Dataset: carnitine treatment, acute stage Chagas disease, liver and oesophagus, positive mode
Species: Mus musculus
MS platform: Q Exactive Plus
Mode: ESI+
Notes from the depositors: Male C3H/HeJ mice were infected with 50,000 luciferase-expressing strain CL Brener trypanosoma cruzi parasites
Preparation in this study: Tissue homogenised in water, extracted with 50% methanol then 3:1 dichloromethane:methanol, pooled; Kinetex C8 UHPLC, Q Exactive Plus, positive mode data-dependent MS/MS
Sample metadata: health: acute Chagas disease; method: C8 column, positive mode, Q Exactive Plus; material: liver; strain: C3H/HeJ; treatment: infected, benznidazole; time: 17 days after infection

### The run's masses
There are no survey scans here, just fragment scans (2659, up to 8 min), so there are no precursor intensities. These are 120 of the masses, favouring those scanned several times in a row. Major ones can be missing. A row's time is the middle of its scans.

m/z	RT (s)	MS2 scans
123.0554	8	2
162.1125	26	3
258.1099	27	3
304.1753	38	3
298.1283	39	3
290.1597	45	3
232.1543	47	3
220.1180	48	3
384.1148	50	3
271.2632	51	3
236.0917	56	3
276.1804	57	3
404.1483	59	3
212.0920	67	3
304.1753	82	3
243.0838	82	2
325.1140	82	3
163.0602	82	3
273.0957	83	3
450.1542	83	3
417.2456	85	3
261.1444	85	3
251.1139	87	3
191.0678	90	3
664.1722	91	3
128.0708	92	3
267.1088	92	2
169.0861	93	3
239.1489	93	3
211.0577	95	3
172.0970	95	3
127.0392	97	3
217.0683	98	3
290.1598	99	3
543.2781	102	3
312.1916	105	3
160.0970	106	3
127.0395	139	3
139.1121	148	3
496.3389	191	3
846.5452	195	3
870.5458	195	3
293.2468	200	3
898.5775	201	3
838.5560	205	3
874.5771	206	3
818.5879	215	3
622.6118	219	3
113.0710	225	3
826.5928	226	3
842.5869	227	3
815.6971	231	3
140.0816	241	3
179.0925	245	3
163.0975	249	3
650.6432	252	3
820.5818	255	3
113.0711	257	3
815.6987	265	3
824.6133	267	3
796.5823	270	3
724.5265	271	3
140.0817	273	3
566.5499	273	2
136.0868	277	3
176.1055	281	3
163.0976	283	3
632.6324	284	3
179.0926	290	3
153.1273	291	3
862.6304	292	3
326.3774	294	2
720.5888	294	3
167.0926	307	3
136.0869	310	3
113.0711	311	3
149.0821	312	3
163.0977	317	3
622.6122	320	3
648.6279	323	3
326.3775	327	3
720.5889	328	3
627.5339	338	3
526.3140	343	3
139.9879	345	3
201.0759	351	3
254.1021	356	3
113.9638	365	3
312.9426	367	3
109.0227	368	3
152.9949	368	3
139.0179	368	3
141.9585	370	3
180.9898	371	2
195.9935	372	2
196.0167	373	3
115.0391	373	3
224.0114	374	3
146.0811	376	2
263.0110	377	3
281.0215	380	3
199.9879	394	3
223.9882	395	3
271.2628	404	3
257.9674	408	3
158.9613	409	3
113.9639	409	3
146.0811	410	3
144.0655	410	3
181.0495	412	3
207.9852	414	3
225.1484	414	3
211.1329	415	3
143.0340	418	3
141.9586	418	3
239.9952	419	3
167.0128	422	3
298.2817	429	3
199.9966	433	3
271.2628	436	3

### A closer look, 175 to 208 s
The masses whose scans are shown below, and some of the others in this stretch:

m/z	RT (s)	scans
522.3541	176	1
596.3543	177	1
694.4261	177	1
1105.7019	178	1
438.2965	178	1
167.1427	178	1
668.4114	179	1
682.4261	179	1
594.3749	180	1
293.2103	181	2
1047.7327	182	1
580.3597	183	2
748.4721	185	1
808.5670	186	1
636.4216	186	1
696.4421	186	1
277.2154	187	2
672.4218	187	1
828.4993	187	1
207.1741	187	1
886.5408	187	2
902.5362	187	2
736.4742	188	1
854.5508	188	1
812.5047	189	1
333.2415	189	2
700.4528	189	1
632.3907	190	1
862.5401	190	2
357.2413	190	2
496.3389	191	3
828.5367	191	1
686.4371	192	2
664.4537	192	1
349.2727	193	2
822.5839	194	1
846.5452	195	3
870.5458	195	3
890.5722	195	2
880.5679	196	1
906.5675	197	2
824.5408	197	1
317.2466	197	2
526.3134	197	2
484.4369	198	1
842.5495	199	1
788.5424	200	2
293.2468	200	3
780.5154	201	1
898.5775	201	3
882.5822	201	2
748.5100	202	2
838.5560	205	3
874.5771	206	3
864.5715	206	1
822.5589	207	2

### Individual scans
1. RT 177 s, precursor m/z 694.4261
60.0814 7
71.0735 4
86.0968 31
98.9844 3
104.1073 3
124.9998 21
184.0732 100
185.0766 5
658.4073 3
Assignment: Low-mass fragments fit 86.0968 C5H12N+, 60.0814 C3H10N+.

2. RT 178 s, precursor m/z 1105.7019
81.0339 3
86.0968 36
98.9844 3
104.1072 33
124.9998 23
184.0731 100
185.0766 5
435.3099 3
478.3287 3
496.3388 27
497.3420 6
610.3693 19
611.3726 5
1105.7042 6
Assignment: Low-mass fragments fit 104.1072 C5H14NO+, 86.0968 C5H12N+.

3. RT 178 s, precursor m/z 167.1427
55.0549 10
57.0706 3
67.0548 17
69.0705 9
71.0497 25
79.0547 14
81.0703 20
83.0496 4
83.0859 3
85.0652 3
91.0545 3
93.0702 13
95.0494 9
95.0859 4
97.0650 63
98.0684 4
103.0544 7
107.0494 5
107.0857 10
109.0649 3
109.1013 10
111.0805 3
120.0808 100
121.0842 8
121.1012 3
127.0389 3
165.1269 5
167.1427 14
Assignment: Low-mass fragments fit 109.1013 C8H13+, 107.0857 C8H11+, 97.0650 C6H9O+, 95.0494 C6H7O+, 93.0702 C7H9+, 81.0703 C6H9+, 79.0547 C6H7+, 71.0497 C4H7O+, 69.0705 C5H9+, 67.0548 C5H7+, 55.0549 C4H7+.

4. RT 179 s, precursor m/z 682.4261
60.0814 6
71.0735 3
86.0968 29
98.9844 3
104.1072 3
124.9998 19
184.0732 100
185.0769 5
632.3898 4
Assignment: Low-mass fragments fit 86.0968 C5H12N+, 60.0814 C3H10N+.

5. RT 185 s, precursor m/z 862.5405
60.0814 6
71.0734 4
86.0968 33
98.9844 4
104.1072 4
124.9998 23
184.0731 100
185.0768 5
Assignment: Low-mass fragments fit 86.0968 C5H12N+, 60.0814 C3H10N+.

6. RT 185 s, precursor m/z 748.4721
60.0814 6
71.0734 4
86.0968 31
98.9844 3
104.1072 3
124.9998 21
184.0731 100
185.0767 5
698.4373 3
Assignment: A weak lead: PC 30:3;O3, C38H70NO11P, [M+H]+.
Peak assignments: 60.0814: C3H10N+; 86.0968: C5H12N+; 124.9998: C2H6O4P+; 184.0731: C5H15NO4P+

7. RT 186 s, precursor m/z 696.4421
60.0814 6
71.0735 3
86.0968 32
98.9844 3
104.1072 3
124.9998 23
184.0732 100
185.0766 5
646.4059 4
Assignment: Low-mass fragments fit 86.0968 C5H12N+, 60.0814 C3H10N+.

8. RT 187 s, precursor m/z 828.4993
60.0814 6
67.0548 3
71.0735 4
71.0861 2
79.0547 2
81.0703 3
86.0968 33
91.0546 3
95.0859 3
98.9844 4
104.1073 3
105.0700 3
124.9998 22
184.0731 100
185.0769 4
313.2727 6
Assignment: Low-mass fragments fit 86.0968 C5H12N+, 60.0814 C3H10N+.

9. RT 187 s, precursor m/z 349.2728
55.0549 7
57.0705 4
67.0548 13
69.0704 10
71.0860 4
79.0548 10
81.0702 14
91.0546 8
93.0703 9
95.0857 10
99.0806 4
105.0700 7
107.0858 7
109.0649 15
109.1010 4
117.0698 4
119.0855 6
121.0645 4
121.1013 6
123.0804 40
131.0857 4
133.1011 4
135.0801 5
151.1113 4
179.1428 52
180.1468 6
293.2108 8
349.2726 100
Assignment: Tentatively 12,15-Epoxy-13,14-dimethyleicosa-10,12,14-trienoic acid, CCCCCc1oc(C=CCCCCCCCCC(=O)O)c(C)c1C or a related isomer (C22H36O3, [M+H]+).
Peak assignments: 55.0549: C4H7+; 57.0705: C4H9+; 67.0548: C5H7+; 69.0704: C5H9+; 71.0860: C5H11+; 79.0548: C6H7+; 81.0702: C6H9+; 91.0546: C7H7+; 93.0703: C7H9+; 95.0857: C7H11+; 99.0806: C6H11O+; 105.0700: C8H9+; 107.0858: C8H11+; 109.0649: C7H9O+; 109.1010: C8H13+; 117.0698: C9H9+; 119.0855: C9H11+; 121.0645: C8H9O+; 121.1013: C9H13+; 123.0804: C8H11O+; 131.0857: C10H11+; 133.1011: C10H13+; 135.0801: C9H11O+; 151.1113: C10H15O+; 179.1428: C12H19O+; 293.2108: C18H29O3+; 349.2726: C22H37O3+ (precursor)

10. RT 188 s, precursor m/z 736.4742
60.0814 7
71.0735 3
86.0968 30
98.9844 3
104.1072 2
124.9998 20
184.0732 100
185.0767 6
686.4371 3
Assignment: Low-mass fragments fit 86.0968 C5H12N+, 60.0814 C3H10N+.

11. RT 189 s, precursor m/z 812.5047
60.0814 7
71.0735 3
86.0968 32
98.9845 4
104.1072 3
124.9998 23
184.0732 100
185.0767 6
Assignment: Ion formula probably C41H76NNaO11P+. Another ion of the same compound would help confirm this.
Peak assignments: 60.0814: C3H10N+; 86.0968: C5H12N+

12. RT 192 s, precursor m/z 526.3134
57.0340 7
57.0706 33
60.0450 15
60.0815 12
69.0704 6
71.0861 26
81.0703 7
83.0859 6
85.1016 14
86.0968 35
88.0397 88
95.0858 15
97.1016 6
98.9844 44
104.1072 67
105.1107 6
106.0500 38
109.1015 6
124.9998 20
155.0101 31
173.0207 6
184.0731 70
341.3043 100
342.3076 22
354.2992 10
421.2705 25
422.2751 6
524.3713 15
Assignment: A weak lead: LPS 18:0, C24H48NO9P, [M+H]+.
Peak assignments: 57.0340: C3H5O+; 57.0706: C4H9+; 60.0450: C2H6NO+; 60.0815: C3H10N+; 69.0704: C5H9+; 71.0861: C5H11+; 81.0703: C6H9+; 83.0859: C6H11+; 85.1016: C6H13+; 86.0968: C5H12N+; 88.0397: C3H6NO2+; 95.0858: C7H11+; 97.1016: C7H13+; 98.9844: H4O4P+; 104.1072: C5H14NO+; 106.0500: C3H8NO3+; 109.1015: C8H13+; 124.9998: C2H6O4P+; 155.0101: C3H8O5P+; 173.0207: C3H10O6P+; 184.0731: C5H15NO4P+; 341.3043: C21H41O3+; 354.2992: C21H40NO3+; 421.2705: C21H42O6P+

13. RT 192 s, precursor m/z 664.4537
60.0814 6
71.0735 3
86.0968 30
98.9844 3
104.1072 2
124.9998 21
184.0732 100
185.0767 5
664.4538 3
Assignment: Probably PC 26:1;O, C34H66NO9P, as [M+H]+.
Peak assignments: 60.0814: C3H10N+; 86.0968: C5H12N+; 124.9998: C2H6O4P+; 184.0732: C5H15NO4P+; 664.4538: C34H67NO9P+ (precursor)

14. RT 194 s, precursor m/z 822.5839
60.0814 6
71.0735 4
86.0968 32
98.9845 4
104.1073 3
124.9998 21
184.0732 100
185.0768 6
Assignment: Low-mass fragments fit 86.0968 C5H12N+, 60.0814 C3H10N+.

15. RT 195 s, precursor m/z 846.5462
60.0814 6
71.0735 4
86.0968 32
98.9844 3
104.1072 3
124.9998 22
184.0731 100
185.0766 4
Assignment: A weak lead: PC 36:4;O4, C44H80NO12P, [M+H]+.
Peak assignments: 60.0814: C3H10N+; 86.0968: C5H12N+; 124.9998: C2H6O4P+; 184.0731: C5H15NO4P+

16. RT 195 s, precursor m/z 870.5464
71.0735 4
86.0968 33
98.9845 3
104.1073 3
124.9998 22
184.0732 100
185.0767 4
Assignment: Ion formula probably C46H81NO12P+. Class: Glycerophospholipids.
Possible structures (probability): CCCCCC(O)C=CC1C(=O)CC(O)C1CCCCCCC(=O)OC(COC(=O)CCCCCCCCc1oc(CCC)c(C)c1C)COP(=O)(O)OCC[N+](C)(C)C as [M+H]+: 0.15; CCCCCC(O)C=CC1C(=O)CC(O)C1CCCCCCC(=O)OCC(COP(=O)(O)OCC[N+](C)(C)C)OC(=O)CCCCCCCCc1oc(CCC)c(C)c1C as [M+H]+: 0.08; CCC=CCC(C=CC1C2CC(OO2)C1CC=CCCCC(=O)OC(COC(=O)CCCCCCCC=CCCCCCCCC)COP(=O)([O-])OCC[N+](C)(C)C)OO as [M+H]+: 0.03; other: 0.74
Peak assignments: 86.0968: C5H12N+; 124.9998: C2H6O4P+; 184.0732: C5H15NO4P+

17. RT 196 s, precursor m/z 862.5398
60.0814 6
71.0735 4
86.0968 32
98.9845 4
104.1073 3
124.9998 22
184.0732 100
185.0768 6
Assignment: Low-mass fragments fit 86.0968 C5H12N+, 60.0814 C3H10N+.

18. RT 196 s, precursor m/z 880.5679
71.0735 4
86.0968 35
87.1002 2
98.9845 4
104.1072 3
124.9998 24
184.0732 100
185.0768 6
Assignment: Ion formula probably C46H84NNaO11P+. Class: Glycerophospholipids. Another ion of the same compound would help confirm this.
Peak assignments: 86.0968: C5H12N+

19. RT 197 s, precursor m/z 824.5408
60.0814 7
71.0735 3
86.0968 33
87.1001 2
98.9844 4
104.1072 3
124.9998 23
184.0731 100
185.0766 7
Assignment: Ion formula probably C45H79NO10P+.
Peak assignments: 60.0814: C3H10N+; 86.0968: C5H12N+; 124.9998: C2H6O4P+; 184.0731: C5H15NO4P+

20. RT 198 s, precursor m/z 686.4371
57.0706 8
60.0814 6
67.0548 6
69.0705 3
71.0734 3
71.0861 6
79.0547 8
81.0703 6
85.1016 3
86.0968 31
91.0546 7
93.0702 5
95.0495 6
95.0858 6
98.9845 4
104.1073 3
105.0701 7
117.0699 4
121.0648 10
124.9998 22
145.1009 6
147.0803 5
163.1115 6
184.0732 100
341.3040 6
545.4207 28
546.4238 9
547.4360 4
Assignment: Appears at about the same time as scan 13, and together they fit one molecule, C34H66NO9P, as [M+H]+ there and [M+Na]+ here. That would make the ion C34H66NNaO9P+.
Peak assignments: 57.0706: C4H9+; 60.0814: C3H10N+; 67.0548: C5H7+; 71.0861: C5H11+; 79.0547: C6H7+; 81.0703: C6H9+; 86.0968: C5H12N+; 91.0546: C7H7+; 93.0702: C7H9+; 95.0495: C6H7O+; 95.0858: C7H11+; 105.0701: C8H9+; 117.0699: C9H9+; 121.0648: C8H9O+; 145.1009: C11H13+; 147.0803: C10H11O+; 163.1115: C11H15O+; 341.3040: C21H41O3+; 545.4207: C32H58NaO5+

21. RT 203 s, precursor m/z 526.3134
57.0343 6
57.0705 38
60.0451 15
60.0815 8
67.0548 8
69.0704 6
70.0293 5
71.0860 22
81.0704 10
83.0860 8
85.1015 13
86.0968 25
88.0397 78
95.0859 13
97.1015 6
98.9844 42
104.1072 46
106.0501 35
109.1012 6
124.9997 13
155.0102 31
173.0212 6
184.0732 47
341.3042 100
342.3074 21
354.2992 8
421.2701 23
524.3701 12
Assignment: A weak lead: LPS 18:0, C24H48NO9P, [M+H]+.
Peak assignments: 57.0343: C3H5O+; 57.0705: C4H9+; 60.0451: C2H6NO+; 60.0815: C3H10N+; 67.0548: C5H7+; 69.0704: C5H9+; 70.0293: C3H4NO+; 71.0860: C5H11+; 81.0704: C6H9+; 83.0860: C6H11+; 85.1015: C6H13+; 86.0968: C5H12N+; 88.0397: C3H6NO2+; 95.0859: C7H11+; 97.1015: C7H13+; 98.9844: H4O4P+; 104.1072: C5H14NO+; 106.0501: C3H8NO3+; 109.1012: C8H13+; 124.9997: C2H6O4P+; 155.0102: C3H8O5P+; 173.0212: C3H10O6P+; 184.0732: C5H15NO4P+; 341.3042: C21H41O3+; 354.2992: C21H40NO3+; 421.2701: C21H42O6P+

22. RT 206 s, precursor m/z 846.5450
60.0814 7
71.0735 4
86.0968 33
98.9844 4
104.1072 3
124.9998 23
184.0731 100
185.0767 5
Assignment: A weak lead: PC 36:4;O4, C44H80NO12P, [M+H]+.
Peak assignments: 60.0814: C3H10N+; 86.0968: C5H12N+; 124.9998: C2H6O4P+; 184.0731: C5H15NO4P+

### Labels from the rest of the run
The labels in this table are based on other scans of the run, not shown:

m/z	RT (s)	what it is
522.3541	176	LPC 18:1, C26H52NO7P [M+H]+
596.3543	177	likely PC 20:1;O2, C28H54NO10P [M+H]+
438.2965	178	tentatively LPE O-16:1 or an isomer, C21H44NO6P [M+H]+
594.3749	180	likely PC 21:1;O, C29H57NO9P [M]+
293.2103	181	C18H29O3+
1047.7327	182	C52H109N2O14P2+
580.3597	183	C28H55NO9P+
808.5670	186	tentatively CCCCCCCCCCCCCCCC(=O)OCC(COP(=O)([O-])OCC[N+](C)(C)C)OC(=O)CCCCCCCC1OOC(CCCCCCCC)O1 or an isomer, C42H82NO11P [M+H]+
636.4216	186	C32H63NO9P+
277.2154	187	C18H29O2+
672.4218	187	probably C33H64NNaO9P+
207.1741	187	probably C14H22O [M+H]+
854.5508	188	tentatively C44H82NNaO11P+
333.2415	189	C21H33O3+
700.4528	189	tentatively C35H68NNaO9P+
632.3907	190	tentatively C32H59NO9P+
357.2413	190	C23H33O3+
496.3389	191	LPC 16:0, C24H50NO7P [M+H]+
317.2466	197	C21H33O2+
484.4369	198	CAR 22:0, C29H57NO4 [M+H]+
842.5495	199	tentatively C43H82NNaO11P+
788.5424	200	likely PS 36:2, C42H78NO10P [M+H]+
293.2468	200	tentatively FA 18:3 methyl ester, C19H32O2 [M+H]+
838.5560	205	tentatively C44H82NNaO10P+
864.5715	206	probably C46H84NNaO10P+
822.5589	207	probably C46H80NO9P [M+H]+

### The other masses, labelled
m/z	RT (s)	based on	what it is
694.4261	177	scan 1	not assigned
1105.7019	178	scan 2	not assigned
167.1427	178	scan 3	not assigned
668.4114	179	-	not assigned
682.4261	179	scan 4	not assigned
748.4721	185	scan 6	tentatively PC 30:3;O3, C38H70NO11P [M+H]+
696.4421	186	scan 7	not assigned
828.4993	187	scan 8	not assigned
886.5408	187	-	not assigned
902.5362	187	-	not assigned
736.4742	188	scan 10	not assigned
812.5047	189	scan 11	tentatively C41H76NNaO11P+
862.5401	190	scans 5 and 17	not assigned
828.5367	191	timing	probably [M+H-H2O]+ of the molecule that gives 846.5452 (tentatively PC 36:4;O4)
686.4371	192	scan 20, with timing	probably [M+Na]+ of the molecule that gives 664.4537 (likely PC 26:1;O)
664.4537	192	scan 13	likely PC 26:1;O, C34H66NO9P [M+H]+
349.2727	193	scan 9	tentatively 12,15-Epoxy-13,14-dimethyleicosa-10,12,14-trienoic acid or an isomer, C22H36O3 [M+H]+
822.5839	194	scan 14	not assigned
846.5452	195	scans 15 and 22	tentatively PC 36:4;O4, C44H80NO12P [M+H]+
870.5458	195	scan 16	tentatively C46H81NO12P+
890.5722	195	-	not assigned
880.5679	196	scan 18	tentatively C46H84NNaO11P+
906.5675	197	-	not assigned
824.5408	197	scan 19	tentatively C45H79NO10P+
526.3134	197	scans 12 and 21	tentatively LPS 18:0, C24H48NO9P [M+H]+
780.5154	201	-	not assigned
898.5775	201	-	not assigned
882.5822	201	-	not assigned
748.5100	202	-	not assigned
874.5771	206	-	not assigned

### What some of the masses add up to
- At 192 s, 2 masses probably come from one molecule, likely PC 26:1;O (C34H66NO9P): 664.4537 [M+H]+ and 686.4371 [M+Na]+.
- At 195 s, 2 masses probably come from one molecule, tentatively PC 36:4;O4 (C44H80NO12P): 846.5452 [M+H]+ and 828.5367 [M+H-H2O]+.